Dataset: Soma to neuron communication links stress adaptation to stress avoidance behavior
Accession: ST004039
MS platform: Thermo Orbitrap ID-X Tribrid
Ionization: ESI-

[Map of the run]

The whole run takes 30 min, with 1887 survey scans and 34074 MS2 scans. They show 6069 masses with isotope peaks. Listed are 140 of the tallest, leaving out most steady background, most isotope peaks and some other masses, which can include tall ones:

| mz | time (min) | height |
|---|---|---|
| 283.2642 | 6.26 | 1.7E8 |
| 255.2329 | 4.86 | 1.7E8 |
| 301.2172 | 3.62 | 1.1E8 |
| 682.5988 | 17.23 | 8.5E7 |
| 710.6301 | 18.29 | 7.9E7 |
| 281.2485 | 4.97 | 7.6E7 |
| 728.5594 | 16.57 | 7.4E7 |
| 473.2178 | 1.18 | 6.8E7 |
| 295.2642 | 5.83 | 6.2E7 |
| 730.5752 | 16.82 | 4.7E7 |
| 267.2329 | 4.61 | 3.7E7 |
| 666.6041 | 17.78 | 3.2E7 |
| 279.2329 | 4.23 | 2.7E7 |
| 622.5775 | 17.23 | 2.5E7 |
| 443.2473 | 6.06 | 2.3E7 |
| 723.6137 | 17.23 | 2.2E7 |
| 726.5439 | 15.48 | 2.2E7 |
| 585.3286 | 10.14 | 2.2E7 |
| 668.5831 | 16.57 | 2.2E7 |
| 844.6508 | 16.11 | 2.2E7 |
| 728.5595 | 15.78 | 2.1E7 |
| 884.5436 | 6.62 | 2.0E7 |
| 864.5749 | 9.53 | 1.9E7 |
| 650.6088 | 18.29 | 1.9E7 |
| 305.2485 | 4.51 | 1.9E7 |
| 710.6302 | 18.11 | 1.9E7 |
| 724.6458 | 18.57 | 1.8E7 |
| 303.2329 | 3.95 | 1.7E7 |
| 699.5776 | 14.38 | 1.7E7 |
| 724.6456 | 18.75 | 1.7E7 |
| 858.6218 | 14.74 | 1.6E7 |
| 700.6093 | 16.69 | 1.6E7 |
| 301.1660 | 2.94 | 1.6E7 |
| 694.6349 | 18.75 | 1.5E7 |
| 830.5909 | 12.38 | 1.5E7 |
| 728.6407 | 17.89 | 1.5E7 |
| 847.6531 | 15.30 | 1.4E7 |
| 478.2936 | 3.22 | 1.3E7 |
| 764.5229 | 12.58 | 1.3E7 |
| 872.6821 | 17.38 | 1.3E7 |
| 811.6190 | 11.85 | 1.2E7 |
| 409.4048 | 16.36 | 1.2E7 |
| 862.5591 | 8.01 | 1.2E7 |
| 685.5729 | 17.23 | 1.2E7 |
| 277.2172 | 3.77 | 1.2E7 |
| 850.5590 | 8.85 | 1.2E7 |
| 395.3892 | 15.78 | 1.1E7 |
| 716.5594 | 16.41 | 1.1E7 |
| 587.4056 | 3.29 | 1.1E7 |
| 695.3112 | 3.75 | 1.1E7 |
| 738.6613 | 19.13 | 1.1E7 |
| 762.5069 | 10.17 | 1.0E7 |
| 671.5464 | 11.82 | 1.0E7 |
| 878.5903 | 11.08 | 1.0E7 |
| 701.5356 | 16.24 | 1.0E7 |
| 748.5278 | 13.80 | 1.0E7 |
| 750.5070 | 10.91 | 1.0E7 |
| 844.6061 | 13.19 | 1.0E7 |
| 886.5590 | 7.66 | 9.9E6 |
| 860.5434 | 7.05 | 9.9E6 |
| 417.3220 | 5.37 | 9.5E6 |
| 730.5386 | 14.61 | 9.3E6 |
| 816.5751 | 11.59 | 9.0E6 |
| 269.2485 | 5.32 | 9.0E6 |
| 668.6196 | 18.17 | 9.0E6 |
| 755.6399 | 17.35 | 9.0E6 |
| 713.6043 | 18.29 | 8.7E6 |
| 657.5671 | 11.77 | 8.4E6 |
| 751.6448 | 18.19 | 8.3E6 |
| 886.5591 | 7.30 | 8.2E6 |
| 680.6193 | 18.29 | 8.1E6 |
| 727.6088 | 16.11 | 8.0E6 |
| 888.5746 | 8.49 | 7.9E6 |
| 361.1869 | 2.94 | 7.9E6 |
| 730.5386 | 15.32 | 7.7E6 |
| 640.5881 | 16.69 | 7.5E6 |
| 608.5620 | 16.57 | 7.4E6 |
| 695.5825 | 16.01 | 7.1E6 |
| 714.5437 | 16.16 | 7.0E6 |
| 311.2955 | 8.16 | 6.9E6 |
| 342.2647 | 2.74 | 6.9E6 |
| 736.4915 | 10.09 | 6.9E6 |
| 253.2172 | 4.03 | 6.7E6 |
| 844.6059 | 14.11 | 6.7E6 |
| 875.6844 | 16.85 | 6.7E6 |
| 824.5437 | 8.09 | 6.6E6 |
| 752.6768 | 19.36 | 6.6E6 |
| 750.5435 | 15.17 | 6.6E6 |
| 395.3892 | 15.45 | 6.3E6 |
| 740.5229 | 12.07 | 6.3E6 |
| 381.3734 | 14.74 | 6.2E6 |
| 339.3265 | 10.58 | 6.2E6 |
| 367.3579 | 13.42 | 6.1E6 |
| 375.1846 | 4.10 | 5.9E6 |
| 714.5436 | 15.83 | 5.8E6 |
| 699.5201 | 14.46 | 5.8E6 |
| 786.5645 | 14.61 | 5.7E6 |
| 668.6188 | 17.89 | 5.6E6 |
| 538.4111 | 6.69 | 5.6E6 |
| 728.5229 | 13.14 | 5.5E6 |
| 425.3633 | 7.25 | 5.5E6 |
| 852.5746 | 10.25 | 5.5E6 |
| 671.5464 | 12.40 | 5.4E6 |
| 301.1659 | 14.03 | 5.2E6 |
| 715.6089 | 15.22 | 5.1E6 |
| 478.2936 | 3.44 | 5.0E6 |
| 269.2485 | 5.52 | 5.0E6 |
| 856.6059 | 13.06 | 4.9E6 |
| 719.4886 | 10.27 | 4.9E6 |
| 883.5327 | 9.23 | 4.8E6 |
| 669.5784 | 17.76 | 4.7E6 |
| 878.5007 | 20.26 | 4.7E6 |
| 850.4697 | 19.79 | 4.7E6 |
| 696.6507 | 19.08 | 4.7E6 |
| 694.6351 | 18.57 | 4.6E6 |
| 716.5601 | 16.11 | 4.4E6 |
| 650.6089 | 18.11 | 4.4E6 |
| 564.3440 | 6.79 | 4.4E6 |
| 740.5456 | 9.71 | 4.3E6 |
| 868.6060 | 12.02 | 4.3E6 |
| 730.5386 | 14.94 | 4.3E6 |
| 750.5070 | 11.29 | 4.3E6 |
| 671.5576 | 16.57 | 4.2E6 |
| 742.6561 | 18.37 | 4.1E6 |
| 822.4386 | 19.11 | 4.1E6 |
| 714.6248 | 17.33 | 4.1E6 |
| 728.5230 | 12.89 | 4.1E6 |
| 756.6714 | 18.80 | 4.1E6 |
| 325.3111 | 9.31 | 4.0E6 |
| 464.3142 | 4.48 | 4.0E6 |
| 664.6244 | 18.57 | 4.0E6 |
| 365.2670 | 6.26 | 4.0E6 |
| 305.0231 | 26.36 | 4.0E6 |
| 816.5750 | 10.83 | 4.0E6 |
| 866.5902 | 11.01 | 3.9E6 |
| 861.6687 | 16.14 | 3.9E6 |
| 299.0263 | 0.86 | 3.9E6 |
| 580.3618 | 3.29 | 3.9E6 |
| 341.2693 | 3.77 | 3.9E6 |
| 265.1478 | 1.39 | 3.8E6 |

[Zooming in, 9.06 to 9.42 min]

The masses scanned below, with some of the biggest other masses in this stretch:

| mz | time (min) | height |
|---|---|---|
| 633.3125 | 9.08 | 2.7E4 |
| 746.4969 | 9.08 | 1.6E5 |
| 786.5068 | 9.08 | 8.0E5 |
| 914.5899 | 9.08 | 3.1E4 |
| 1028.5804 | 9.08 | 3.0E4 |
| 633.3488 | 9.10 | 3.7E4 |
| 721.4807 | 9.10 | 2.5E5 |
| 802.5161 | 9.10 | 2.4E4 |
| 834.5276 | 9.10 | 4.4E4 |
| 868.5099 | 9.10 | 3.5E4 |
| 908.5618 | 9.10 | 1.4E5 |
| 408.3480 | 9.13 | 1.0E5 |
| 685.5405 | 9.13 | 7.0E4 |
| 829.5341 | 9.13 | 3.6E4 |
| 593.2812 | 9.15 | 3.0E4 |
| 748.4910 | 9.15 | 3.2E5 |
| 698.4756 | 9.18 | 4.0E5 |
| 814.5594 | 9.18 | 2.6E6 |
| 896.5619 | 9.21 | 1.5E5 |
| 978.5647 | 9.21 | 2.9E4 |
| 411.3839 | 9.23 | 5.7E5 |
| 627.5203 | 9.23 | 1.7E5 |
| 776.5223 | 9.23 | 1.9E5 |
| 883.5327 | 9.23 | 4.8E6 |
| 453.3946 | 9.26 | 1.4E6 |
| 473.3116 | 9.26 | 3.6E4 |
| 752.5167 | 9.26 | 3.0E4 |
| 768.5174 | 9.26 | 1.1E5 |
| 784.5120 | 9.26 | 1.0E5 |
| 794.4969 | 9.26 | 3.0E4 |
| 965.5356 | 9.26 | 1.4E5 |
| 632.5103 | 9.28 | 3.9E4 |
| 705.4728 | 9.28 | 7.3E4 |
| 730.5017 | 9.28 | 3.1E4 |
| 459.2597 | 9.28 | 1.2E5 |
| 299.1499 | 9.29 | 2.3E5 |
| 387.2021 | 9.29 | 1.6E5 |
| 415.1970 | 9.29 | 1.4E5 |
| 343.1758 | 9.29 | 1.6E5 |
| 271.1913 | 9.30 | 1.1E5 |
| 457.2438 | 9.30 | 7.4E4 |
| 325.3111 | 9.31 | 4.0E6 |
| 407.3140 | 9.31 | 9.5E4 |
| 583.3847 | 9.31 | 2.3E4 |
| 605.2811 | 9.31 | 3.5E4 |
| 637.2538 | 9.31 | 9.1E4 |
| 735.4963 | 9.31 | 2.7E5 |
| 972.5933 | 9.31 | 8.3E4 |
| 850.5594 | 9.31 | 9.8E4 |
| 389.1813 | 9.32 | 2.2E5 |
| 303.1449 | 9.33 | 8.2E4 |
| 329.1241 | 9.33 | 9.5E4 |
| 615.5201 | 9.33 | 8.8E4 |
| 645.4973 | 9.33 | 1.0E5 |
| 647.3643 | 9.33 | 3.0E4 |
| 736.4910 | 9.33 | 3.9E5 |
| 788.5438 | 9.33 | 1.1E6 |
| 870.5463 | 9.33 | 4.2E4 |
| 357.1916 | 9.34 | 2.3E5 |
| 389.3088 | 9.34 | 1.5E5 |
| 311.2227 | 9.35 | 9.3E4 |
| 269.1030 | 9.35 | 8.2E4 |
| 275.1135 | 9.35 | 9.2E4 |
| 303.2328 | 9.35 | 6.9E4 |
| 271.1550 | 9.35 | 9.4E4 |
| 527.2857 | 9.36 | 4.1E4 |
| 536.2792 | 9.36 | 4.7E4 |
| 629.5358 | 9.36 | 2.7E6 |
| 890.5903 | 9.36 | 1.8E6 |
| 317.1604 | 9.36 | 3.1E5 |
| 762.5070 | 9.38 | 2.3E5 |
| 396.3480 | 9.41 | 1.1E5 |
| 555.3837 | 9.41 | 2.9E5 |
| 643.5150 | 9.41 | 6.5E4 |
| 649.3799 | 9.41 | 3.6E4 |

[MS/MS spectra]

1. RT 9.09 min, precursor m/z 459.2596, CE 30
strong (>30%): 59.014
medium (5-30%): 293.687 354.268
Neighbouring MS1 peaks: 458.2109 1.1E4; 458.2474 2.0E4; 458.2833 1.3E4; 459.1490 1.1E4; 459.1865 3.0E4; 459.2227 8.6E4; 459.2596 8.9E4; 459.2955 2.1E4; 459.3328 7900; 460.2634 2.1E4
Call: Ion formula probably C23H39O9-. A better scan would help confirm this. The spectrum may be mixed.
Peaks: 59.014 C2H3O2-

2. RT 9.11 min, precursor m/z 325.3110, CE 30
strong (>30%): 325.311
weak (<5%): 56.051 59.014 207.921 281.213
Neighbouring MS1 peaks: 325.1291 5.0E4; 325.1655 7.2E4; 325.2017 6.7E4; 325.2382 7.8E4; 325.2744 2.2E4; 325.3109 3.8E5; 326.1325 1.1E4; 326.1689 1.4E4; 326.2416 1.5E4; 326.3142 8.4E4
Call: Composition C21H41O2-; not identified further. A better scan would help confirm this.

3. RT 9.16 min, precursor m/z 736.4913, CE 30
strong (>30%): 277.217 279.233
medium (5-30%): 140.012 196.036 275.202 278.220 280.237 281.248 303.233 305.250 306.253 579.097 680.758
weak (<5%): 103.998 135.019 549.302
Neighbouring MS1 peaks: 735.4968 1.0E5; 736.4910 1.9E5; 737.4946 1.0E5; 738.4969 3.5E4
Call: [M-H]- of PE 36:5, C41H72NO8P (rule-based lipid annotation).
Peaks: 103.998 C2H2NO4-; 140.012 C2H7NO4P-; 275.202 C18H27O2-; 277.217 C18H29O2-; 279.233 C18H31O2-; 281.248 C18H33O2-; 303.233 C20H31O2-

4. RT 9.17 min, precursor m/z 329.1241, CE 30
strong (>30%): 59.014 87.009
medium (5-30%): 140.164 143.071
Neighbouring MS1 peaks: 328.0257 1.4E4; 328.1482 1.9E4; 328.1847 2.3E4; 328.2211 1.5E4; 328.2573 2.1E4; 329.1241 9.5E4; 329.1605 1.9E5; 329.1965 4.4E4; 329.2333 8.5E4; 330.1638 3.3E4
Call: Ion formula probably C15H21O8-. A better scan would help confirm this. The spectrum may be mixed.
Peaks: 59.014 C2H3O2-; 87.009 C3H3O3-; 143.071 C7H11O3-

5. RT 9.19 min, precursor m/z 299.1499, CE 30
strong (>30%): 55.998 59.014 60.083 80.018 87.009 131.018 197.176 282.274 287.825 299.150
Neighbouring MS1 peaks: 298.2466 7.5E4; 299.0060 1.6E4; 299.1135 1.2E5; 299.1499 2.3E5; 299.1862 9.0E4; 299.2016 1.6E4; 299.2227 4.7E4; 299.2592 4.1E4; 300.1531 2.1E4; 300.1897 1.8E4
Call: Ion formula probably C15H23O6-. A better scan would help confirm this. The spectrum may be mixed.

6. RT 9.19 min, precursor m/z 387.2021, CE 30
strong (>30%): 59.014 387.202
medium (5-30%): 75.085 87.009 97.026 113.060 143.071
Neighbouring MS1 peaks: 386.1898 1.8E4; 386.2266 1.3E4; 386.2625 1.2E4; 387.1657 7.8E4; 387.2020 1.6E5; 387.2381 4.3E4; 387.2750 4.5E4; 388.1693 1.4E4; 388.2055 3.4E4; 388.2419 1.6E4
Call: Composition C19H31O8-; not identified further.
Peaks: 59.014 C2H3O2-; 87.009 C3H3O3-; 113.060 C6H9O2-; 143.071 C7H11O3-; 387.202 C19H31O8- (precursor)

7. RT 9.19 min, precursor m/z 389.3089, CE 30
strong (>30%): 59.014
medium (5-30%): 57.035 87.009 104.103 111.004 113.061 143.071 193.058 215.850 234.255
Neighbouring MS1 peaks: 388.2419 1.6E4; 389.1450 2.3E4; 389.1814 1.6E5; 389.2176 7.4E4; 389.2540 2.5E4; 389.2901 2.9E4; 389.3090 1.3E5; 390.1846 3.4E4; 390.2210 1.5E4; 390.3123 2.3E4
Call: Candidate ion formulas, none certain: C22H45O3S- 0.53. If right, neutral C22H46O3S, [M-H]-. Assuming C22H45O3S-: fragments: 143.071 C7H11O3-, 113.061 C6H9O2-, 87.009 C3H3O3-, 59.014 C2H3O2-, 57.035 C3H5O-. The spectrum may be mixed.

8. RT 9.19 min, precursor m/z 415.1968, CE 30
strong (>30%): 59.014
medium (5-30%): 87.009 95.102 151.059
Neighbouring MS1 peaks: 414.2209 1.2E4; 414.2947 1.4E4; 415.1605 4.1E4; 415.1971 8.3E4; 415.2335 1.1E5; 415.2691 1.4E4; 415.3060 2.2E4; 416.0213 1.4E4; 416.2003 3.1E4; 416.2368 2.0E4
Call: Composition C20H31O9-; not identified further. A better scan would help confirm this. The spectrum may be mixed.
Peaks: 59.014 C2H3O2-; 87.009 C3H3O3-

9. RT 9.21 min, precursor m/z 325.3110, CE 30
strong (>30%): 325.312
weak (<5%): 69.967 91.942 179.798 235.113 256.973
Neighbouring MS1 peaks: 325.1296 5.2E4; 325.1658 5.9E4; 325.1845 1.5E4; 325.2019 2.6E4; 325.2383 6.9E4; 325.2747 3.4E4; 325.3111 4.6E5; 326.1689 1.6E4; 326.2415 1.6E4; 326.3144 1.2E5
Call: Ion formula probably C21H41O2-. A better scan would help confirm this.

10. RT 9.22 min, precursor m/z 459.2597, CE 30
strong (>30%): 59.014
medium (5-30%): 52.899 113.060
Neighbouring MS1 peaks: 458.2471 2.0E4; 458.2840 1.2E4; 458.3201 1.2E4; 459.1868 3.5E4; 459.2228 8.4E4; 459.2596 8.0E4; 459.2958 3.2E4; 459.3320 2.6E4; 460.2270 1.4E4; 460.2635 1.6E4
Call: Ion formula probably C23H39O9-. The spectrum may be mixed.
Peaks: 59.014 C2H3O2-; 113.060 C6H9O2-

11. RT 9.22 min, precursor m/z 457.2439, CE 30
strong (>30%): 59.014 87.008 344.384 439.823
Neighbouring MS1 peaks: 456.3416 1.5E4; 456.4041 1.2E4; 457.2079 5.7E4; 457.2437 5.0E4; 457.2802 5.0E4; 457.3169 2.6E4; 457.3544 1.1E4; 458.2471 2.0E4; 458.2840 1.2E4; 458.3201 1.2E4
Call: Ion formula probably C23H37O9-. The spectrum may be mixed.
Peaks: 59.014 C2H3O2-; 87.008 C3H3O3-

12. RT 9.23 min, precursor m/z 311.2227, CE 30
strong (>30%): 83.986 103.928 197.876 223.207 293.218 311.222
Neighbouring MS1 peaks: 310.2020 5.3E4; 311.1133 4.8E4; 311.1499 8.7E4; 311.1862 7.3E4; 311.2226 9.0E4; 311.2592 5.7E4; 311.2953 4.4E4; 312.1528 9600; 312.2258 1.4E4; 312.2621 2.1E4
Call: Ion formula probably C18H31O4-. The spectrum may be mixed.

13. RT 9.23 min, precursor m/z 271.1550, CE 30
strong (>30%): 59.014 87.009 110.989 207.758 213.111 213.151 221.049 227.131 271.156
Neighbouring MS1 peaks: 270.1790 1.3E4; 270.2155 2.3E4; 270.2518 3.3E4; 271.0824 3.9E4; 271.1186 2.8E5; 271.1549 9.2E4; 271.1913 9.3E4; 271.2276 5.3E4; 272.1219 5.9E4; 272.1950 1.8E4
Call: Ion formula probably C14H23O5-. A better scan would help confirm this. The spectrum may be mixed.

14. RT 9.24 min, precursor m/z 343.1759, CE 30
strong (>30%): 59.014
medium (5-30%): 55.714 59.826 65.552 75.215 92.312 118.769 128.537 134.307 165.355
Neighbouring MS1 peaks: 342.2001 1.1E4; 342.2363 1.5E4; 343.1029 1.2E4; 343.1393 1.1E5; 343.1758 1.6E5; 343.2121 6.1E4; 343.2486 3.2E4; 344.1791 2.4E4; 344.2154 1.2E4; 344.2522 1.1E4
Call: Composition C17H27O7-; not identified further. A better scan would help confirm this. Much of the strong signal is not assigned to this ion. The spectrum may be mixed.

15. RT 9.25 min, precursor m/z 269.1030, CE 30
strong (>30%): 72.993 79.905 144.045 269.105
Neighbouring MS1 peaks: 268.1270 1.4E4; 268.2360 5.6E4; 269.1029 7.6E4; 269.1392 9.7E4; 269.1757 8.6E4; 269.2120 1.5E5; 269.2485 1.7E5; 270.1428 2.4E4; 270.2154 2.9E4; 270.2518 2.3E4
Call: Ion formula probably C13H17O6-. A better scan would help confirm this. The spectrum may be mixed.

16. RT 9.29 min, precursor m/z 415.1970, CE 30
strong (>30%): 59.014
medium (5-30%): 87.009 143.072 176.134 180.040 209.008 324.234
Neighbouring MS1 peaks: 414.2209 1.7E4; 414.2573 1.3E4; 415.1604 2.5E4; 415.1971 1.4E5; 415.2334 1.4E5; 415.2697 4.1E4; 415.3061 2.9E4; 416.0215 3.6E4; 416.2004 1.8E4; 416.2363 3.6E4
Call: Ion formula probably C20H31O9-. The spectrum may be mixed.
Peaks: 59.014 C2H3O2-; 87.009 C3H3O3-; 143.072 C7H11O3-

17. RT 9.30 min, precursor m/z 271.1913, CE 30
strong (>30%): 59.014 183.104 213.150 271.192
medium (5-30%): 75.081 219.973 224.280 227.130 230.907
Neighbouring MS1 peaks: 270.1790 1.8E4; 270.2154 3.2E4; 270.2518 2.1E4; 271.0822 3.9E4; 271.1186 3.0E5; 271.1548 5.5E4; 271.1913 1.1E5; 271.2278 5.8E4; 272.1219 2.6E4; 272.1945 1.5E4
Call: Ion formula probably C15H27O4-. The spectrum may be mixed.

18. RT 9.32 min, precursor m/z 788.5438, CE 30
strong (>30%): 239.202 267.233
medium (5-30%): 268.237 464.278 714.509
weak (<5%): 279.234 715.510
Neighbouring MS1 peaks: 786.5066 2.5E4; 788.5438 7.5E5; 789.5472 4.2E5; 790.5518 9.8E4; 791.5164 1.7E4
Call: Lipid: PC 15:1_17:1 (C40H76NO8P, [M+CH3COO]-).
Peaks: 239.202 C15H27O2-; 267.233 C17H31O2-; 464.278 C22H43NO7P-; 714.509 C39H73NO8P-

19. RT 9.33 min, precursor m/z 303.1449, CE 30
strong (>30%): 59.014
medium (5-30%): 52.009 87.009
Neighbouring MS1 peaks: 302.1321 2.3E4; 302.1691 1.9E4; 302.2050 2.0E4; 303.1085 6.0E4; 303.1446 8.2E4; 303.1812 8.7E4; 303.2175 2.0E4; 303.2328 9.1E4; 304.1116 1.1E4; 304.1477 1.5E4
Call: Ion formula probably C14H23O7-. The spectrum may be mixed.
Peaks: 59.014 C2H3O2-; 87.009 C3H3O3-

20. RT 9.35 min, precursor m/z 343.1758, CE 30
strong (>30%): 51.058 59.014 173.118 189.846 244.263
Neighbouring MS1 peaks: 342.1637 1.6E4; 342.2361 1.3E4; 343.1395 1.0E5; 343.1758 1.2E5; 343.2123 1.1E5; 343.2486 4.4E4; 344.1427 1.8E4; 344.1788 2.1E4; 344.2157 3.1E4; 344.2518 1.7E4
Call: Composition C17H27O7-; not identified further.
Peaks: 59.014 C2H3O2-; 173.118 C9H17O3-

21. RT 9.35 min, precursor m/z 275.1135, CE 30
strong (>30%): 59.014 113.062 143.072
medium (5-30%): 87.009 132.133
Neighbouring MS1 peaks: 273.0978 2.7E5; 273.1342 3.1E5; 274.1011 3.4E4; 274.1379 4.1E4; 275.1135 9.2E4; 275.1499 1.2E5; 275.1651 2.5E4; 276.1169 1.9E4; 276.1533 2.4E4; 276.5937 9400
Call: Composition C12H19O7-; not identified further.
Peaks: 59.014 C2H3O2-; 87.009 C3H3O3-; 113.062 C6H9O2-; 143.072 C7H11O3-

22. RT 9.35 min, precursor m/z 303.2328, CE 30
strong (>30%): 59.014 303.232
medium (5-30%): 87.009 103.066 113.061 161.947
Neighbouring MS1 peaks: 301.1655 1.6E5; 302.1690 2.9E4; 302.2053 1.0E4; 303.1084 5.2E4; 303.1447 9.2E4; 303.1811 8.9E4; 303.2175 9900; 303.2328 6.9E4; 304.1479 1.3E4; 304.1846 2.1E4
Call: Composition C20H31O2-; not identified further. Possibly formed in the source.
Peaks: 59.014 C2H3O2-; 113.061 C6H9O2-; 303.232 C20H31O2- (precursor)

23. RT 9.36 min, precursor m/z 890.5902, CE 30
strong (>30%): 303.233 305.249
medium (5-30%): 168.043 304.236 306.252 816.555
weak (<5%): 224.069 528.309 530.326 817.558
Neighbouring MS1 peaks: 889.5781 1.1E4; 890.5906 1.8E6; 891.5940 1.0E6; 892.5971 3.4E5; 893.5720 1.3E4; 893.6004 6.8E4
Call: phosphatidylcholine; PC 20:3_20:4; C48H82NO8P; [M+CH3COO]-.
Peaks: 168.043 C4H11NO4P-; 303.233 C20H31O2-; 305.249 C20H33O2-; 530.326 C27H49NO7P-; 816.555 C47H79NO8P-

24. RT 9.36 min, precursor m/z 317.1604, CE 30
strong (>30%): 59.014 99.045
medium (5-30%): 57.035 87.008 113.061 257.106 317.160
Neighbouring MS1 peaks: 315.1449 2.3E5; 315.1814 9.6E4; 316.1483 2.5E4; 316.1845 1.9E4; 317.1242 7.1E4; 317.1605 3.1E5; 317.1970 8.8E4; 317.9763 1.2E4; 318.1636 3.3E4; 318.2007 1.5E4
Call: Composition C15H25O7-; not identified further.
Peaks: 57.035 C3H5O-; 59.014 C2H3O2-; 87.008 C3H3O3-; 99.045 C5H7O2-; 113.061 C6H9O2-; 317.160 C15H25O7- (precursor)

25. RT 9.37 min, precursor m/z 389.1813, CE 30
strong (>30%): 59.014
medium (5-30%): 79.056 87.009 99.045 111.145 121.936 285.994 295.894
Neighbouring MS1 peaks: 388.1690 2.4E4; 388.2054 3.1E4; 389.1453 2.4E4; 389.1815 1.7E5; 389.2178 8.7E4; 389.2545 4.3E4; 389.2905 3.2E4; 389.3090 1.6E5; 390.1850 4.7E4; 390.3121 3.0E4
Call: Composition C18H29O9-; not identified further.
Peaks: 59.014 C2H3O2-; 79.056 C6H7-; 87.009 C3H3O3-; 99.045 C5H7O2-

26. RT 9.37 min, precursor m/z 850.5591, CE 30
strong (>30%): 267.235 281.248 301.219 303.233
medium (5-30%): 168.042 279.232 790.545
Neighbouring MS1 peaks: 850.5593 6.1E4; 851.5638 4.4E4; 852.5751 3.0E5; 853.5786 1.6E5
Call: Likely formula C46H80NO8P ([M+HCOO]-, ion C47H81NO10P-). Likely class: Glycerophospholipids.
Peaks: 168.042 C8H8O4-•; 279.232 C18H31O2-; 281.248 C18H33O2-; 303.233 C20H31O2-

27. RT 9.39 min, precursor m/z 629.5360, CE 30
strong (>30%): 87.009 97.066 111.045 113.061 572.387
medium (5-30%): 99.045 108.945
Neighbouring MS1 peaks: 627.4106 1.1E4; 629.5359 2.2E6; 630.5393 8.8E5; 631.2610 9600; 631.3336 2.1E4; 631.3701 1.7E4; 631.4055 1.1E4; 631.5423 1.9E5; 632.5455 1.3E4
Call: Unknown.

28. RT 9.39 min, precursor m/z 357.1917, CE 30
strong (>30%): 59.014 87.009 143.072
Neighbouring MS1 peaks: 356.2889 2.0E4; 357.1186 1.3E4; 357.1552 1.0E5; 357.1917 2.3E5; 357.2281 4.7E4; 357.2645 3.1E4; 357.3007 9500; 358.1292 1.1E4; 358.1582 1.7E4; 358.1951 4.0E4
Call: Composition C18H29O7-; not identified further.
Peaks: 59.014 C2H3O2-; 87.009 C3H3O3-; 143.072 C7H11O3-

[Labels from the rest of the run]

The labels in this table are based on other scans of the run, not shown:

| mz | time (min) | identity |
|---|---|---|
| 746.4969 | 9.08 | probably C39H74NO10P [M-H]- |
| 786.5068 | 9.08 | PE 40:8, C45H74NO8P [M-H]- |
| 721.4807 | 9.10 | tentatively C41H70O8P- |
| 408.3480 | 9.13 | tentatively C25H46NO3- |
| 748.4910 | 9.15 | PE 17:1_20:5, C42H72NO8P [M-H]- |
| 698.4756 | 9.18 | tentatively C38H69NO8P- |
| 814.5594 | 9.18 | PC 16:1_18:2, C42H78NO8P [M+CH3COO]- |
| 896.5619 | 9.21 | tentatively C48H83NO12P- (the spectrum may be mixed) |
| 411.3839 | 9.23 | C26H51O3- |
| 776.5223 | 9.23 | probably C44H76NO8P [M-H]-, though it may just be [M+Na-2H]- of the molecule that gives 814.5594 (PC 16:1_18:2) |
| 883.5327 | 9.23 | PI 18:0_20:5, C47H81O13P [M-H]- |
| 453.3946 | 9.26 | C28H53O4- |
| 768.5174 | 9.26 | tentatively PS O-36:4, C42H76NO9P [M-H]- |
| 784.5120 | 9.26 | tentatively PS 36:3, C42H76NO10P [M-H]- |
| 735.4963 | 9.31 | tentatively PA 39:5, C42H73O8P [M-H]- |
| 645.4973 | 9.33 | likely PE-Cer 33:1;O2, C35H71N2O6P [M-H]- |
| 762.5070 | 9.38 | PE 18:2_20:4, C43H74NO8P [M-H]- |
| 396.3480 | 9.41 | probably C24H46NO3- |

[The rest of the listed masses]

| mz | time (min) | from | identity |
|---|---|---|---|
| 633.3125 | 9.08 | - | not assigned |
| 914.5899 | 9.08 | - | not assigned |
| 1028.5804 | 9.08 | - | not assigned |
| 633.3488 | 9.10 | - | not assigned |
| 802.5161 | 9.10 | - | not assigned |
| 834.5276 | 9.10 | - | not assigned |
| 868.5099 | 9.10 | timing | probably [M-H+CH3COONa]- of the molecule that gives 786.5068 (PE 40:8) |
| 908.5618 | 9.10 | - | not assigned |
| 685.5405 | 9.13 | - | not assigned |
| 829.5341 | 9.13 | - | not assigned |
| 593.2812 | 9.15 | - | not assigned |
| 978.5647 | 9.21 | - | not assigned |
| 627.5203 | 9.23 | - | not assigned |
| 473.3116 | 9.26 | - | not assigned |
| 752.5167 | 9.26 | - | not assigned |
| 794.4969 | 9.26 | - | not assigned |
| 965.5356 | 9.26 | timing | probably [M-H+CH3COONa]- of the molecule that gives 883.5327 (PI 18:0_20:5) |
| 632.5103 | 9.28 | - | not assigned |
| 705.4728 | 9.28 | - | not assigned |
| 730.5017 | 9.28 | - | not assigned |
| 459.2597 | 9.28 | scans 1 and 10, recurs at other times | tentatively C23H39O9- (the spectrum may be mixed) (perhaps background, or a peak's tail) |
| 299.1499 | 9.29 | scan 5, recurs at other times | tentatively C15H23O6- (the spectrum may be mixed) (perhaps background, or a peak's tail) |
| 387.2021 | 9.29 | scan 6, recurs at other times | C19H31O8- (perhaps background, or a peak's tail) |
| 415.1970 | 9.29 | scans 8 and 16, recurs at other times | probably C20H31O9- (the spectrum may be mixed) (perhaps background, or a peak's tail) |
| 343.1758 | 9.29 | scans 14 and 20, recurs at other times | probably C17H27O7- (the spectrum may be mixed) (perhaps background, or a peak's tail) |
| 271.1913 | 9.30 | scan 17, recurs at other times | tentatively C15H27O4- (the spectrum may be mixed) (perhaps background, or a peak's tail) |
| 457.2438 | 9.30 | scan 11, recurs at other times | tentatively C23H37O9- (the spectrum may be mixed) (perhaps background, or a peak's tail) |
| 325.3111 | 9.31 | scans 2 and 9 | probably C21H41O2- |
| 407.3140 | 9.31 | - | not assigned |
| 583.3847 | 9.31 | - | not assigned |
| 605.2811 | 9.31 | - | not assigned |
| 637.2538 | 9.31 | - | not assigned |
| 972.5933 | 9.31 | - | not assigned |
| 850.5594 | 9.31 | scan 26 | probably C46H80NO8P [M+HCOO]- |
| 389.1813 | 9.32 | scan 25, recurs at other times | C18H29O9- (perhaps background, or a peak's tail) |
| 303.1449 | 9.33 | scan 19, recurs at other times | tentatively C14H23O7- (the spectrum may be mixed) (perhaps background, or a peak's tail) |
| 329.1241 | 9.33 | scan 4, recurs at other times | tentatively C15H21O8- (the spectrum may be mixed) (perhaps background, or a peak's tail) |
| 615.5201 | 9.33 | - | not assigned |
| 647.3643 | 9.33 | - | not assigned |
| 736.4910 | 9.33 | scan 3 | PE 36:5, C41H72NO8P [M-H]- |
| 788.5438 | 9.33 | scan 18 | PC 15:1_17:1, C40H76NO8P [M+CH3COO]- |
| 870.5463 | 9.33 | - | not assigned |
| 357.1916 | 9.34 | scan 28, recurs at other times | C18H29O7- (perhaps background, or a peak's tail) |
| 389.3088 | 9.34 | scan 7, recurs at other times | not assigned (perhaps background, or a peak's tail) |
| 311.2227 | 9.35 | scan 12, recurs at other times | tentatively C18H31O4- (the spectrum may be mixed) (perhaps background, or a peak's tail) |
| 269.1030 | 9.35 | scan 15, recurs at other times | tentatively C13H17O6- (the spectrum may be mixed) (perhaps background, or a peak's tail) |
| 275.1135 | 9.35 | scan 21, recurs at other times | C12H19O7- (perhaps background, or a peak's tail) |
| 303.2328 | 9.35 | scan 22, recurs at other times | probably C20H31O2- (perhaps background, or a peak's tail) |
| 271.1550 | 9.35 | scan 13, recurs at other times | tentatively C14H23O5- (the spectrum may be mixed) (perhaps background, or a peak's tail) |
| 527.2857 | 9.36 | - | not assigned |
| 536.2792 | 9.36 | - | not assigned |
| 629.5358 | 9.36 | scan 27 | not assigned |
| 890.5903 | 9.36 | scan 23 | PC 20:3_20:4, C48H82NO8P [M+CH3COO]- |
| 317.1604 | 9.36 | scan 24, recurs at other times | C15H25O7- (perhaps background, or a peak's tail) |
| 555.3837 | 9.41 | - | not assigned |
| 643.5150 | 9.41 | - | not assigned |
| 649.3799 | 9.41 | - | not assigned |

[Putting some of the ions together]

- At 9.08 min, 2 masses probably come from one molecule, PE 40:8 (C45H74NO8P): 786.5068 [M-H]- and 868.5099 [M-H+CH3COONa]-.
- At 9.23 min, 2 masses probably come from one molecule, PI 18:0_20:5 (C47H81O13P): 883.5327 [M-H]- and 965.5356 [M-H+CH3COONa]-.